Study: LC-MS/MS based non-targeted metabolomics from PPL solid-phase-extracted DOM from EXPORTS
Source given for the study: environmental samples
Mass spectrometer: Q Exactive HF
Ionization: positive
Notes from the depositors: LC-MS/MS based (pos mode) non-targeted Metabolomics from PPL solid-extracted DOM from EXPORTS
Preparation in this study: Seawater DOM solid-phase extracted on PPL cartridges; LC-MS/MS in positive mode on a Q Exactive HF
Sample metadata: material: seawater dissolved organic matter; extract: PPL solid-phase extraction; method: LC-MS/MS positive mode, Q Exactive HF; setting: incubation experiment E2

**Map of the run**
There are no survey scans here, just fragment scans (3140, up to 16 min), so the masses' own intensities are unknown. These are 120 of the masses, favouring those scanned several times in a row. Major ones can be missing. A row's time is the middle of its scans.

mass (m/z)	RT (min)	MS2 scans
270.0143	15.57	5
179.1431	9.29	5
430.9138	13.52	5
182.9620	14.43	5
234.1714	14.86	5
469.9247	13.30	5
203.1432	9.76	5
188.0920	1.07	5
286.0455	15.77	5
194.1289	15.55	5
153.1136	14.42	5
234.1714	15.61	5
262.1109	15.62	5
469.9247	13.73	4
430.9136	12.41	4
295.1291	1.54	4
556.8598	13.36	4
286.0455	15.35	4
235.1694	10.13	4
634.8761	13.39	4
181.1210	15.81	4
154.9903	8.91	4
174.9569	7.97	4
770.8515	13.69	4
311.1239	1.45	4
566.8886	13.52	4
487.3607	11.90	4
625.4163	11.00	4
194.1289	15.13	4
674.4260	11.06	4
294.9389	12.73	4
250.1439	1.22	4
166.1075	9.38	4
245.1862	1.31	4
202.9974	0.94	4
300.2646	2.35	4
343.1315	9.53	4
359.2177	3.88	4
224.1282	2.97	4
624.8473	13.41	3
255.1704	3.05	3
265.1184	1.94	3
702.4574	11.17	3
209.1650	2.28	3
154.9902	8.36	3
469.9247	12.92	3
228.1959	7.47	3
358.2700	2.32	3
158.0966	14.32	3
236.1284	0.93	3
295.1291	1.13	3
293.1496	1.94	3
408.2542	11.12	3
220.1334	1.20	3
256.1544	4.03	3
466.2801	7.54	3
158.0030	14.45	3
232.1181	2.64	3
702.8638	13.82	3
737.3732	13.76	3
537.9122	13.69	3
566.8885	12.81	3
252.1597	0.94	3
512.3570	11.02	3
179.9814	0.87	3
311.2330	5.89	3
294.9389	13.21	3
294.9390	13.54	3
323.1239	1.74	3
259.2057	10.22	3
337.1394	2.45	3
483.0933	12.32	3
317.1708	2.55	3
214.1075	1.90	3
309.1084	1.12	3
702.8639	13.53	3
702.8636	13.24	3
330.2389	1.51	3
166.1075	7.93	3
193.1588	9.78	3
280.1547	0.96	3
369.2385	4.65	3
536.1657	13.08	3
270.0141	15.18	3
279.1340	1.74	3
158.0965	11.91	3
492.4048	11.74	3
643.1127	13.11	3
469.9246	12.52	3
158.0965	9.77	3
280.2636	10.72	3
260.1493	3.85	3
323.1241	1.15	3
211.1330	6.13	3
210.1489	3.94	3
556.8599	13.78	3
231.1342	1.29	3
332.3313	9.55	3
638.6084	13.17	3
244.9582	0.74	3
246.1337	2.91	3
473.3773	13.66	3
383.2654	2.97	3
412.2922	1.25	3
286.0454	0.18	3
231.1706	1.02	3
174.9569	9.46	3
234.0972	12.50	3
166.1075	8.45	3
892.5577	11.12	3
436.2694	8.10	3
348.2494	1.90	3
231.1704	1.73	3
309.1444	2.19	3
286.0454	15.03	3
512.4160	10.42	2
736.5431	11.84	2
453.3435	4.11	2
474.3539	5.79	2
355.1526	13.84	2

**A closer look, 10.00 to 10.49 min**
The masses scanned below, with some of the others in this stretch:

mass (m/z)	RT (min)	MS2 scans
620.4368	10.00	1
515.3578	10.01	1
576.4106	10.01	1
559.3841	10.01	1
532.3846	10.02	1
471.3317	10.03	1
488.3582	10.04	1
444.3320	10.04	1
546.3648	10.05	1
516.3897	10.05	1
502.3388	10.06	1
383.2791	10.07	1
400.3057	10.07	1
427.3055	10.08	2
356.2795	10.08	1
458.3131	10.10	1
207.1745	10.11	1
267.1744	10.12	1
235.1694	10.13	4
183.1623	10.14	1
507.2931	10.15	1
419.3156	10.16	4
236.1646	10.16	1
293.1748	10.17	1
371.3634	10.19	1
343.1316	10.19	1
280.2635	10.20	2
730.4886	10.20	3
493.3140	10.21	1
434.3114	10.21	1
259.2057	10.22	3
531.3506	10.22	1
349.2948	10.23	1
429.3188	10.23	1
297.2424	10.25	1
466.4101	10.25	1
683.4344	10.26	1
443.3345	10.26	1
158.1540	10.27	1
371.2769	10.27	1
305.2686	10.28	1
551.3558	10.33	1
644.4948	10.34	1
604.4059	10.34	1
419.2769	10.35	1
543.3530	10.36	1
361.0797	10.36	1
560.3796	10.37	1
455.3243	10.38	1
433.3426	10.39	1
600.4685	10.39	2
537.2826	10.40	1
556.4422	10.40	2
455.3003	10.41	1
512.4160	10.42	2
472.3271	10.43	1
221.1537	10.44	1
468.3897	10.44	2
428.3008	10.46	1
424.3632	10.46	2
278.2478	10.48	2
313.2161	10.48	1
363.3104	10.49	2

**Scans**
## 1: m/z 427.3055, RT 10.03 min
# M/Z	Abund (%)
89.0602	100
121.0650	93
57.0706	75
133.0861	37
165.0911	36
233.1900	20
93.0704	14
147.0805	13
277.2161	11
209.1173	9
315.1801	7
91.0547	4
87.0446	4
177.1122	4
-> Tentatively CC(C)(C)CC(C)(C)c1ccc(OCCOCCOCCOCCOCCO)cc1 (C24H42O6, [M+H]+). Likely class: Benzene and substituted derivatives.
Annotated peaks: m/z 57.0706 C4H9+; m/z 87.0446 C4H7O2+; m/z 91.0547 C7H7+; m/z 93.0704 C7H9+; m/z 121.0650 C8H9O+; m/z 147.0805 C10H11O+; m/z 165.0911 C10H13O2+; m/z 209.1173 C12H17O3+; m/z 233.1900 C16H25O+
Chance of each structure for C24H42O6 [M+H]+: CC(C)(C)CC(C)(C)c1ccc(OCCOCCOCCOCCOCCO)cc1 (0.69); not listed (0.31)

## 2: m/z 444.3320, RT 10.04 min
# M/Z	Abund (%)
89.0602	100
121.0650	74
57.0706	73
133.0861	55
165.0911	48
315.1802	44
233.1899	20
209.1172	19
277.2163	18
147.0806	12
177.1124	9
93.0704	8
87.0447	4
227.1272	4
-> Elutes with scan 1, and the two masses fit one molecule, C24H42O6, as [M+H]+ there and [M+NH4]+ here. [M+NH4]+ of C24H42O6, probably CC(C)(C)CC(C)(C)c1ccc(OCCOCCOCCOCCOCCO)cc1. Likely class: Benzene and substituted derivatives.
Annotated peaks: m/z 57.0706 C4H9+ (*C(C)(C)C); m/z 87.0447 C4H7O2+; m/z 93.0704 C7H9+; m/z 121.0650 C8H9O+; m/z 147.0806 C10H11O+; m/z 165.0911 C10H13O2+; m/z 209.1172 C12H17O3+; m/z 233.1899 C16H25O+ (*CCOc1ccc(C(C)(C)CC(C)(C)C)cc1)
Chance of each structure for C24H42O6 [M+NH4]+: CC(C)(C)CC(C)(C)c1ccc(OCCOCCOCCOCCOCCO)cc1 (0.77); not listed (0.23)

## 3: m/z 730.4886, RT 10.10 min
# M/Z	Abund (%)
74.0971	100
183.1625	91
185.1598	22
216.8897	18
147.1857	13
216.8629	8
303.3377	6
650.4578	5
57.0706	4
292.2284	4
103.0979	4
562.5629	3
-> Fragments with one fitting formula: 74.0971 C4H12N+. Formula candidates: C42H68NO9+, score 0.36. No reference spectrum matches.

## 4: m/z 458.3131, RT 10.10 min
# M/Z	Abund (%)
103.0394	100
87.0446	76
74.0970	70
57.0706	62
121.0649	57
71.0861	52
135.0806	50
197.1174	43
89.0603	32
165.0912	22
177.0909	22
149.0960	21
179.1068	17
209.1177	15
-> Best ion formula, uncertain: C24H44NO7+.
Annotated peaks: m/z 57.0706 C4H9+; m/z 71.0861 C5H11+; m/z 87.0446 C4H7O2+; m/z 103.0394 C4H7O3+; m/z 121.0649 C8H9O+; m/z 135.0806 C9H11O+; m/z 149.0960 C10H13O+; m/z 165.0912 C10H13O2+; m/z 177.0909 C11H13O2+; m/z 179.1068 C11H15O2+; m/z 197.1174 C11H17O3+; m/z 209.1177 C12H17O3+

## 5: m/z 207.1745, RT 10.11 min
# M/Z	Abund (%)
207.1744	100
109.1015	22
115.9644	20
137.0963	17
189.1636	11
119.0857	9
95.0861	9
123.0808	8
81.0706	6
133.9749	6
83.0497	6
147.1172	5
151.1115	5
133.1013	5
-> Likely formula C14H22O ([M+H]+, ion C14H23O+).
Annotated peaks: m/z 81.0706 C6H9+; m/z 83.0497 C5H7O+; m/z 95.0861 C7H11+; m/z 109.1015 C8H13+; m/z 119.0857 C9H11+; m/z 123.0808 C8H11O+; m/z 133.1013 C10H13+; m/z 137.0963 C9H13O+; m/z 147.1172 C11H15+; m/z 151.1115 C10H15O+; m/z 189.1636 C14H21+; m/z 207.1744 C14H23O+ precursor

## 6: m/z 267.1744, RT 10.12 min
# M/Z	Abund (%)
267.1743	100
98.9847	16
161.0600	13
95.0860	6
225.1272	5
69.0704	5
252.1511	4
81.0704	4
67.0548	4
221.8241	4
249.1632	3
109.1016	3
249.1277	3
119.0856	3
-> Best ion formula, uncertain: C19H23O+. This ion alone may not settle the call.
Annotated peaks: m/z 67.0548 C5H7+; m/z 69.0704 C5H9+; m/z 81.0704 C6H9+; m/z 95.0860 C7H11+; m/z 109.1016 C8H13+; m/z 119.0856 C9H11+; m/z 225.1272 C16H17O+; m/z 252.1511 C18H20O+•; m/z 267.1743 C19H23O+ precursor

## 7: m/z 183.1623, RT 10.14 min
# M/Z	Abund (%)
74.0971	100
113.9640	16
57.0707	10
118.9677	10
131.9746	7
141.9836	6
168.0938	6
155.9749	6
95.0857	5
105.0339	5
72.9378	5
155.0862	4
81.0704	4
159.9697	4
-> Fragments with one fitting formula: 74.0971 C4H12N+. Formula: undetermined. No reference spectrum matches.

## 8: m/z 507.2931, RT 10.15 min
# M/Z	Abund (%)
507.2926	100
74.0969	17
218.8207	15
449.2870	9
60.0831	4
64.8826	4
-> Best ion formula, uncertain: C26H44NaO8+. This scan alone may not settle the call.

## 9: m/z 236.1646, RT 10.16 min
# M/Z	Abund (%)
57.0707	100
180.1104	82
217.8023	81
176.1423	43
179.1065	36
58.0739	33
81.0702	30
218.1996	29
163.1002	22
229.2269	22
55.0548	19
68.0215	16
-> Fragments with one fitting formula: 81.0702 C6H9+, 55.0548 C4H7+. Formula: undetermined. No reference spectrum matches.

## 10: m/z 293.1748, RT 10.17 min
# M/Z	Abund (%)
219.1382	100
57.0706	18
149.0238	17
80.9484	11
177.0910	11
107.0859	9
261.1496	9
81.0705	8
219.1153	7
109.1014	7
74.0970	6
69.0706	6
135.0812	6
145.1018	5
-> Likely formula C17H24O4 ([M+H]+, ion C17H25O4+).
Annotated peaks: m/z 57.0706 C4H9+; m/z 69.0706 C5H9+; m/z 81.0705 C6H9+; m/z 107.0859 C8H11+; m/z 109.1014 C8H13+; m/z 135.0812 C9H11O+; m/z 145.1018 C11H13+; m/z 149.0238 C8H5O3+; m/z 177.0910 C11H13O2+; m/z 219.1382 C14H19O2+; m/z 261.1496 C16H21O3+

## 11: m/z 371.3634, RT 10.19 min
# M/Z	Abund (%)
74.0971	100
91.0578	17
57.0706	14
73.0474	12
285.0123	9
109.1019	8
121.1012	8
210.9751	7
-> Best ion formula, uncertain: C22H47N2O2+.
Annotated peaks: m/z 57.0706 C4H9+; m/z 74.0971 C4H12N+; m/z 109.1019 C8H13+; m/z 121.1012 C9H13+

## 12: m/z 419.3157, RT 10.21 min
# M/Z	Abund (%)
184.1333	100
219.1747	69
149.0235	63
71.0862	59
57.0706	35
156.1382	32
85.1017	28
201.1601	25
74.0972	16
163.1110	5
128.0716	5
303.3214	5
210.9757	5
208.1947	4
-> Likely formula C26H42O4 ([M+H]+, ion C26H43O4+). Likely class: Benzene and substituted derivatives.
Annotated peaks: m/z 57.0706 C4H9+; m/z 71.0862 C5H11+; m/z 85.1017 C6H13+; m/z 149.0235 C8H5O3+; m/z 219.1747 C15H23O+
Chance of each structure for C26H42O4 [M+H]+: Maxacalcitol, C=C1C(=CC=C2CCCC3(C)C2CCC3C(C)OCCC(C)(C)O)CC(O)CC1O (0.27); Octyl decyl phthalate, CCCCCCCCCCOC(=O)c1ccccc1C(=O)OCCCCCCCC (0.07); Diisononyl phthalate, CC(C)CCCCCCOC(=O)c1ccccc1C(=O)OCCCCCCC(C)C (0.06); bis(2-ethylheptyl) benzene-1,2-dicarboxylate, CCCCCC(CC)COC(=O)c1ccccc1C(=O)OCC(CC)CCCCC (0.03); not listed (0.57)

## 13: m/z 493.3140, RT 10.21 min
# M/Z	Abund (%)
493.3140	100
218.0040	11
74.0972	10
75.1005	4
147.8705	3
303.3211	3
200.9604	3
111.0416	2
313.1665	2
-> Best ion formula, uncertain: C26H46NaO7+. This ion alone may not settle the call.

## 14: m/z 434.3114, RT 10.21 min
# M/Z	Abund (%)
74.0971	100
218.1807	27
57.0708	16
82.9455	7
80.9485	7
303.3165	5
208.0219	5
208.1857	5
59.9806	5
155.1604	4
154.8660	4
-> Best ion formula, uncertain: C22H44NO7+. This scan alone may not settle the call.
Annotated peaks: m/z 57.0708 C4H9+; m/z 74.0971 C4H12N+

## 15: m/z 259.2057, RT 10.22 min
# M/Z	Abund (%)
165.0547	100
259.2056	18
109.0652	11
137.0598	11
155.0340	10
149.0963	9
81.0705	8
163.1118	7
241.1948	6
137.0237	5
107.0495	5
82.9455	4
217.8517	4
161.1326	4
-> Best ion formula, uncertain: C18H27O+. Some main peaks are unassigned, so the spectrum may be mixed.

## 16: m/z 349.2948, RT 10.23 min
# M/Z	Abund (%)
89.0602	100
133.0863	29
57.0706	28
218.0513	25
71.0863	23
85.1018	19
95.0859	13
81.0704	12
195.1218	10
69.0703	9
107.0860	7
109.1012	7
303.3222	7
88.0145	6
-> [M+H]+ of C19H40O5; a weak lead is 2-[2-[2-(2-undecoxyethoxy)ethoxy]ethoxy]ethanol, CCCCCCCCCCCOCCOCCOCCOCCO or something close to it. Likely class: Organooxygen compounds.
Annotated peaks: m/z 57.0706 C4H9+; m/z 69.0703 C5H9+; m/z 71.0863 C5H11+; m/z 81.0704 C6H9+; m/z 85.1018 C6H13+; m/z 95.0859 C7H11+; m/z 107.0860 C8H11+; m/z 109.1012 C8H13+

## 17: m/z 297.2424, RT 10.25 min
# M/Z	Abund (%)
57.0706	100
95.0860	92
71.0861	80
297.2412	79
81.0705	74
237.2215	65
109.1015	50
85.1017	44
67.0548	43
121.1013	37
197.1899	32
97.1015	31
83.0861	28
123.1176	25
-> Precursor loses C2H4O2 to 237.2215. Fragments with one fitting formula: 123.1176 C9H15+, 121.1013 C9H13+, 109.1015 C8H13+, 97.1015 C7H13+, 95.0860 C7H11+, 85.1017 C6H13+, 83.0861 C6H11+, 81.0705 C6H9+, 71.0861 C5H11+, 67.0548 C5H7+. Formula: undetermined. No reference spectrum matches.

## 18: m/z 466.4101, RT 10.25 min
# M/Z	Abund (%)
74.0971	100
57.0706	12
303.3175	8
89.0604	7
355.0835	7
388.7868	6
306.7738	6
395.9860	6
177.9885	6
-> Best ion formula, uncertain: C25H56NO6+. This spectrum alone may not be enough to confirm it.
Annotated peaks: m/z 57.0706 C4H9+

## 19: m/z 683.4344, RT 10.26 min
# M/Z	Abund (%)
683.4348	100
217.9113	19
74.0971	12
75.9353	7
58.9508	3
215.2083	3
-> Composition C35H64NaO11+; not identified further. This ion alone may not settle the call.

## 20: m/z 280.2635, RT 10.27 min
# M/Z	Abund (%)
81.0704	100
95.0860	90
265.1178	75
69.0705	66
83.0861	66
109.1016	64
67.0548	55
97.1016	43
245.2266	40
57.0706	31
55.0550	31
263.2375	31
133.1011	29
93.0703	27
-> A weak lead: FA 18:2 amide, C18H33NO, [M+H]+.
Annotated peaks: m/z 55.0550 C4H7+; m/z 57.0706 C4H9+; m/z 67.0548 C5H7+; m/z 69.0705 C5H9+; m/z 81.0704 C6H9+; m/z 83.0861 C6H11+; m/z 93.0703 C7H9+; m/z 95.0860 C7H11+; m/z 97.1016 C7H13+; m/z 109.1016 C8H13+; m/z 133.1011 C10H13+; m/z 245.2266 C18H29+; m/z 263.2375 C18H31O+

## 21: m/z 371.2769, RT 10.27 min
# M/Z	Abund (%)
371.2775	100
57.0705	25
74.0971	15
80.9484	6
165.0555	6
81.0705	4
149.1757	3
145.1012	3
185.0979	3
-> Appears at about the same time as scan 16, and together they fit one molecule, C19H40O5, as [M+H]+ there and [M+Na]+ here. That would make the ion C19H40NaO5+.

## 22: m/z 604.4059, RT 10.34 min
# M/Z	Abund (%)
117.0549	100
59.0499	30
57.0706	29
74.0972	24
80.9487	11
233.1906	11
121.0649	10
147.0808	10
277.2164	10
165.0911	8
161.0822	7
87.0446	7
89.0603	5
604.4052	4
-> Composition C31H58NO10+; not identified further. Likely class: Benzene and substituted derivatives.
Annotated peaks: m/z 57.0706 C4H9+; m/z 59.0499 C3H7O+; m/z 87.0446 C4H7O2+; m/z 89.0603 C4H9O2+; m/z 117.0549 C5H9O3+; m/z 121.0649 C8H9O+; m/z 147.0808 C10H11O+; m/z 161.0822 C7H13O4+; m/z 165.0911 C10H13O2+; m/z 233.1906 C16H25O+; m/z 277.2164 C18H29O2+; m/z 604.4052 C31H58NO10+ precursor

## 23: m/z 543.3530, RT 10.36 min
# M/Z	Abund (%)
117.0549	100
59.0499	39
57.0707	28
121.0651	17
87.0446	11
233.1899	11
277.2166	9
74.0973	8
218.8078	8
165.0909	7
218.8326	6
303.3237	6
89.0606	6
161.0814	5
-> [M+H]+ of C29H50O9; a weak lead is CCCCCCCCc1ccc(OCCOCCOCCOCCOCCOCCOCC(=O)OC)cc1 or something close to it. Likely class: Phenol ethers.
Annotated peaks: m/z 57.0707 C4H9+; m/z 59.0499 C3H7O+; m/z 87.0446 C4H7O2+; m/z 89.0606 C4H9O2+; m/z 117.0549 C5H9O3+; m/z 121.0651 C8H9O+; m/z 161.0814 C7H13O4+; m/z 165.0909 C10H13O2+; m/z 233.1899 C16H25O+; m/z 277.2166 C18H29O2+
Chance of each structure for C29H50O9 [M+H]+: CCCCCCCCc1ccc(OCCOCCOCCOCCOCCOCCOCC(=O)OC)cc1 (0.18); not listed (0.82)

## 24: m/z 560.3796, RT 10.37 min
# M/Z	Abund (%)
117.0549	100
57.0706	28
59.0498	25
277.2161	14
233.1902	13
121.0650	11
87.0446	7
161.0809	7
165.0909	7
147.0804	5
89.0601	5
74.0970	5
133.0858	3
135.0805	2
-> Elutes with scan 23, and together they fit one molecule, C29H50O9, as [M+H]+ there and [M+NH4]+ here. That would make the ion C29H54NO9+.
Annotated peaks: m/z 57.0706 C4H9+; m/z 59.0498 C3H7O+; m/z 87.0446 C4H7O2+; m/z 89.0601 C4H9O2+; m/z 117.0549 C5H9O3+; m/z 121.0650 C8H9O+; m/z 147.0804 C10H11O+; m/z 161.0809 C7H13O4+; m/z 165.0909 C10H13O2+; m/z 233.1902 C16H25O+
Chance of each structure for C29H50O9 [M+NH4]+: COC(=O)COCCOCCOCCOCCOCCOCCOc1ccc(C(C)(C)CC(C)(C)C)cc1 (in silico) (0.22); CCCCCCCCc1ccc(OCCOCCOCCOCCOCCOCCOCC(=O)OC)cc1 (0.04); not listed (0.74)

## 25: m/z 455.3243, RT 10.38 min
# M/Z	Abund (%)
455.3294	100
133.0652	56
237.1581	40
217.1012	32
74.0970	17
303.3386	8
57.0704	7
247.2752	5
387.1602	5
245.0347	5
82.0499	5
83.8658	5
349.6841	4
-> Fragments with one fitting formula: 74.0970 C4H12N+, 57.0704 C4H9+. Formula: undetermined. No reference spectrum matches.

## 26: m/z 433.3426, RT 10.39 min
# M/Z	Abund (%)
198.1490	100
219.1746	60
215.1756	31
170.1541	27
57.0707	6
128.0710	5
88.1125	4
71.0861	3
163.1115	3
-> Likely formula C26H44N2O3 ([M+H]+, ion C26H45N2O3+).
Annotated peaks: m/z 57.0707 C4H9+; m/z 128.0710 C6H10NO2+; m/z 170.1541 C10H20NO+; m/z 198.1490 C11H20NO2+; m/z 215.1756 C11H23N2O2+; m/z 219.1746 C15H23O+

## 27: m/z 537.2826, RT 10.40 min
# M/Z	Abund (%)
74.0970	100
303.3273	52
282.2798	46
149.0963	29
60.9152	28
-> Composition C27H46KO8+; not identified further. This ion alone may not settle the call.

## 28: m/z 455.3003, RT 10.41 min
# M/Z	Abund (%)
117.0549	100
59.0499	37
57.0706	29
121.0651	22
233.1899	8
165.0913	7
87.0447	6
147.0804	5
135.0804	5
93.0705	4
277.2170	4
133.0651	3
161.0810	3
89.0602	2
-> [M+H]+ of C25H42O7; a weak lead is CCCCCCCCc1ccc(OCCOCCOCCOCCOCC(=O)OC)cc1 or something close to it. Likely class: Phenol ethers.
Annotated peaks: m/z 57.0706 C4H9+; m/z 59.0499 C3H7O+; m/z 87.0447 C4H7O2+; m/z 93.0705 C7H9+; m/z 117.0549 C5H9O3+; m/z 121.0651 C8H9O+; m/z 135.0804 C9H11O+; m/z 147.0804 C10H11O+; m/z 165.0913 C10H13O2+; m/z 233.1899 C16H25O+
Chance of each structure for C25H42O7 [M+H]+: CCCCCCCCc1ccc(OCCOCCOCCOCCOCC(=O)OC)cc1 (0.35); not listed (0.65)

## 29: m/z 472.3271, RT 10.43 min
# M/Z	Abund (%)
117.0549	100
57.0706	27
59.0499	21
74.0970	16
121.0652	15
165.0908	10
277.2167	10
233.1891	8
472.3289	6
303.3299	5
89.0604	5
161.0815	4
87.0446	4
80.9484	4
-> Appears at about the same time as scan 28, and the two masses fit one molecule, C25H42O7, as [M+H]+ there and [M+NH4]+ here. So this ion is probably C25H46NO7+.
Annotated peaks: m/z 57.0706 C4H9+; m/z 59.0499 C3H7O+; m/z 87.0446 C4H7O2+; m/z 117.0549 C5H9O3+; m/z 121.0652 C8H9O+; m/z 161.0815 C7H13O4+; m/z 165.0908 C10H13O2+; m/z 277.2167 C18H29O2+; m/z 472.3289 C25H46NO7+ precursor
Chance of each structure for C25H42O7 [M+NH4]+: COC(=O)COCCOCCOCCOCCOc1ccc(C(C)(C)CC(C)(C)C)cc1 (in silico) (0.21); CCCCCCCCc1ccc(OCCOCCOCCOCCOCC(=O)OC)cc1 (0.04); not listed (0.75)

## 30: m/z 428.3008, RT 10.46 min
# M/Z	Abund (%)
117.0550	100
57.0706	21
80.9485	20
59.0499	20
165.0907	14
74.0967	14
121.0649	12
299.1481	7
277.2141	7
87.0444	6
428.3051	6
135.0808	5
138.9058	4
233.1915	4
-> Likely formula C23H38O6 ([M+NH4]+, ion C23H42NO6+). Likely class: Benzene and substituted derivatives.
Annotated peaks: m/z 57.0706 C4H9+; m/z 59.0499 C3H7O+; m/z 87.0444 C4H7O2+; m/z 117.0550 C5H9O3+; m/z 121.0649 C8H9O+; m/z 135.0808 C9H11O+; m/z 165.0907 C10H13O2+; m/z 428.3051 C23H42NO6+ precursor
Chance of each structure for C23H38O6 [M+NH4]+: COC(=O)COCCOCCOCCOc1ccc(C(C)(C)CC(C)(C)C)cc1 (in silico) (0.17); not listed (0.83)

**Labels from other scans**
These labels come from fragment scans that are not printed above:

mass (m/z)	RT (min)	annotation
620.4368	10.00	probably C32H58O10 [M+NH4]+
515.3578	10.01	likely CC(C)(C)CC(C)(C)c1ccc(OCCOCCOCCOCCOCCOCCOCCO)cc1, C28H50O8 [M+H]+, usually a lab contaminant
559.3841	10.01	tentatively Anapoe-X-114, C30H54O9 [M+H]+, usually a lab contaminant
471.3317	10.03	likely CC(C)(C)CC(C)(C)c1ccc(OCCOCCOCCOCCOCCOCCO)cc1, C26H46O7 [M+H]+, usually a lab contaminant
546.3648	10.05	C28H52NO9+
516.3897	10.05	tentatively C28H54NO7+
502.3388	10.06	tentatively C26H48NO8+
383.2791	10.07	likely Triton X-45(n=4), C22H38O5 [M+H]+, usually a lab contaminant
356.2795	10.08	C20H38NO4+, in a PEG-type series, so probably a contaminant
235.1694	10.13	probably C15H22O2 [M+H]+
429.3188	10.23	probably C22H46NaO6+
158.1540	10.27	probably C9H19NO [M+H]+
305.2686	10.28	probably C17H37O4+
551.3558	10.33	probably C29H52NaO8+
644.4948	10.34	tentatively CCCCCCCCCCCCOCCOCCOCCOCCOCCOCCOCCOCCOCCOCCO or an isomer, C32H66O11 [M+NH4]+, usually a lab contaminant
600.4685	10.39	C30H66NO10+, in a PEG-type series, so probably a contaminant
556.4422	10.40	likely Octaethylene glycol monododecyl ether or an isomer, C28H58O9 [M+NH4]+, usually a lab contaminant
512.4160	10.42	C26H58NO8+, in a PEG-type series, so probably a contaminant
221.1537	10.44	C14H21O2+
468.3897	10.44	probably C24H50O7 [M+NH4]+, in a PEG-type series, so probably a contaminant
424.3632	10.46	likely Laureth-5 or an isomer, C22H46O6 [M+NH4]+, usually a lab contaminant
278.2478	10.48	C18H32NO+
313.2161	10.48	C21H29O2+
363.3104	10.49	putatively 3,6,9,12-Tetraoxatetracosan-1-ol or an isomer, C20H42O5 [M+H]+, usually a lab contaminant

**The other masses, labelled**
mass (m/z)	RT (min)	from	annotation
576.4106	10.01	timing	probably [M+NH4]+ of the molecule that gives 559.3841 (tentatively Anapoe-X-114), usually a lab contaminant
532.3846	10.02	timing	probably [M+NH4]+ of the molecule that gives 515.3578 (C28H50O8), usually a lab contaminant
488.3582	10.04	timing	probably [M+NH4]+ of the molecule that gives 471.3317 (C26H46O7), usually a lab contaminant
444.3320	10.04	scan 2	likely CC(C)(C)CC(C)(C)c1ccc(OCCOCCOCCOCCOCCO)cc1, C24H42O6 [M+NH4]+, usually a lab contaminant
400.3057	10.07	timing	probably [M+NH4]+ of the molecule that gives 383.2791 (likely Triton X-45(n=4)), usually a lab contaminant
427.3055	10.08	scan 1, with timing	probably [M+H]+ of the molecule that gives 444.3320 (likely CC(C)(C)CC(C)(C)c1ccc(OCCOCCOCCOCCOCCO)cc1), usually a lab contaminant
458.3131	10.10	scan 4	tentatively C24H44NO7+
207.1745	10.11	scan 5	probably C14H22O [M+H]+
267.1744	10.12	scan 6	tentatively C19H23O+
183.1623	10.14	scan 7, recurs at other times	unassigned (perhaps background, or a peak's tail)
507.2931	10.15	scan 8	tentatively C26H44NaO8+
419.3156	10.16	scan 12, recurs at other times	probably C26H42O4 [M+H]+ (perhaps background, or a peak's tail)
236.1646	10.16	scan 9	unassigned
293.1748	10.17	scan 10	probably C17H24O4 [M+H]+
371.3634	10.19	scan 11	tentatively C22H47N2O2+
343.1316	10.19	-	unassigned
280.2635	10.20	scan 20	tentatively FA 18:2 amide, C18H33NO [M+H]+
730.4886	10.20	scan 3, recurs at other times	unassigned (perhaps background, or a peak's tail)
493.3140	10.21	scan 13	tentatively C26H46NaO7+
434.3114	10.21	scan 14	tentatively C22H44NO7+
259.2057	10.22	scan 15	tentatively C18H27O+ (the spectrum may be mixed)
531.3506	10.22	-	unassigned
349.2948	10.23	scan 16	tentatively 2-[2-[2-(2-undecoxyethoxy)ethoxy]ethoxy]ethanol or an isomer, C19H40O5 [M+H]+, usually a lab contaminant
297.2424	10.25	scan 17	unassigned
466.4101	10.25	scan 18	tentatively C25H56NO6+
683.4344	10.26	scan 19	probably C35H64NaO11+
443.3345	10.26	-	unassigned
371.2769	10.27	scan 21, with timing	probably [M+Na]+ of the molecule that gives 349.2948 (C19H40O5), usually a lab contaminant
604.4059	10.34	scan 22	C31H58NO10+
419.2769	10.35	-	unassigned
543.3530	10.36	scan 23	tentatively CCCCCCCCc1ccc(OCCOCCOCCOCCOCCOCCOCC(=O)OC)cc1 or an isomer, C29H50O9 [M+H]+, usually a lab contaminant
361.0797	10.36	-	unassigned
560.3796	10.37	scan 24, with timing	probably [M+NH4]+ of the molecule that gives 543.3530 (C29H50O9), usually a lab contaminant
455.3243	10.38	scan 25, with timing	probably [M+Na]+ of the molecule that gives 433.3426 (C26H44N2O3)
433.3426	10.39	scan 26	probably C26H44N2O3 [M+H]+
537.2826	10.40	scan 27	probably C27H46KO8+
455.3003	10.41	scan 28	tentatively CCCCCCCCc1ccc(OCCOCCOCCOCCOCC(=O)OC)cc1 or an isomer, C25H42O7 [M+H]+, usually a lab contaminant
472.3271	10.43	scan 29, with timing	probably [M+NH4]+ of the molecule that gives 455.3003 (tentatively CCCCCCCCc1ccc(OCCOCCOCCOCCOCC(=O)OC)cc1 or an isomer), usually a lab contaminant
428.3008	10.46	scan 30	probably C23H38O6 [M+NH4]+

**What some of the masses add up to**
- At 10.01 min, 2 masses probably come from one molecule, likely CC(C)(C)CC(C)(C)c1ccc(OCCOCCOCCOCCOCCOCCOCCO)cc1 (C28H50O8), usually a lab contaminant: 515.3578 [M+H]+ and 532.3846 [M+NH4]+.
- At 10.01 min, 2 masses probably come from one molecule, tentatively Anapoe-X-114 (C30H54O9), usually a lab contaminant: 559.3841 [M+H]+ and 576.4106 [M+NH4]+.
- At 10.03 min, 2 masses probably come from one molecule, likely CC(C)(C)CC(C)(C)c1ccc(OCCOCCOCCOCCOCCOCCO)cc1 (C26H46O7), usually a lab contaminant: 471.3317 [M+H]+ and 488.3582 [M+NH4]+.
- At 10.04 min, 2 masses probably come from one molecule, likely CC(C)(C)CC(C)(C)c1ccc(OCCOCCOCCOCCOCCO)cc1 (C24H42O6), usually a lab contaminant: 444.3320 [M+NH4]+ and 427.3055 [M+H]+.
- At 10.07 min, 2 masses probably come from one molecule, likely Triton X-45(n=4) (C22H38O5), usually a lab contaminant: 383.2791 [M+H]+ and 400.3057 [M+NH4]+.
- At 10.23 min, 2 masses probably come from one molecule, tentatively 2-[2-[2-(2-undecoxyethoxy)ethoxy]ethoxy]ethanol or an isomer (C19H40O5), usually a lab contaminant: 349.2948 [M+H]+ and 371.2769 [M+Na]+.
- At 10.36 min, 2 masses probably come from one molecule, tentatively CCCCCCCCc1ccc(OCCOCCOCCOCCOCCOCCOCC(=O)OC)cc1 or an isomer (C29H50O9), usually a lab contaminant: 543.3530 [M+H]+ and 560.3796 [M+NH4]+.
- At 10.39 min, 2 masses probably come from one molecule, C26H44N2O3: 433.3426 [M+H]+ and 455.3243 [M+Na]+.
- At 10.41 min, 2 masses probably come from one molecule, tentatively CCCCCCCCc1ccc(OCCOCCOCCOCCOCC(=O)OC)cc1 or an isomer (C25H42O7), usually a lab contaminant: 455.3003 [M+H]+ and 472.3271 [M+NH4]+.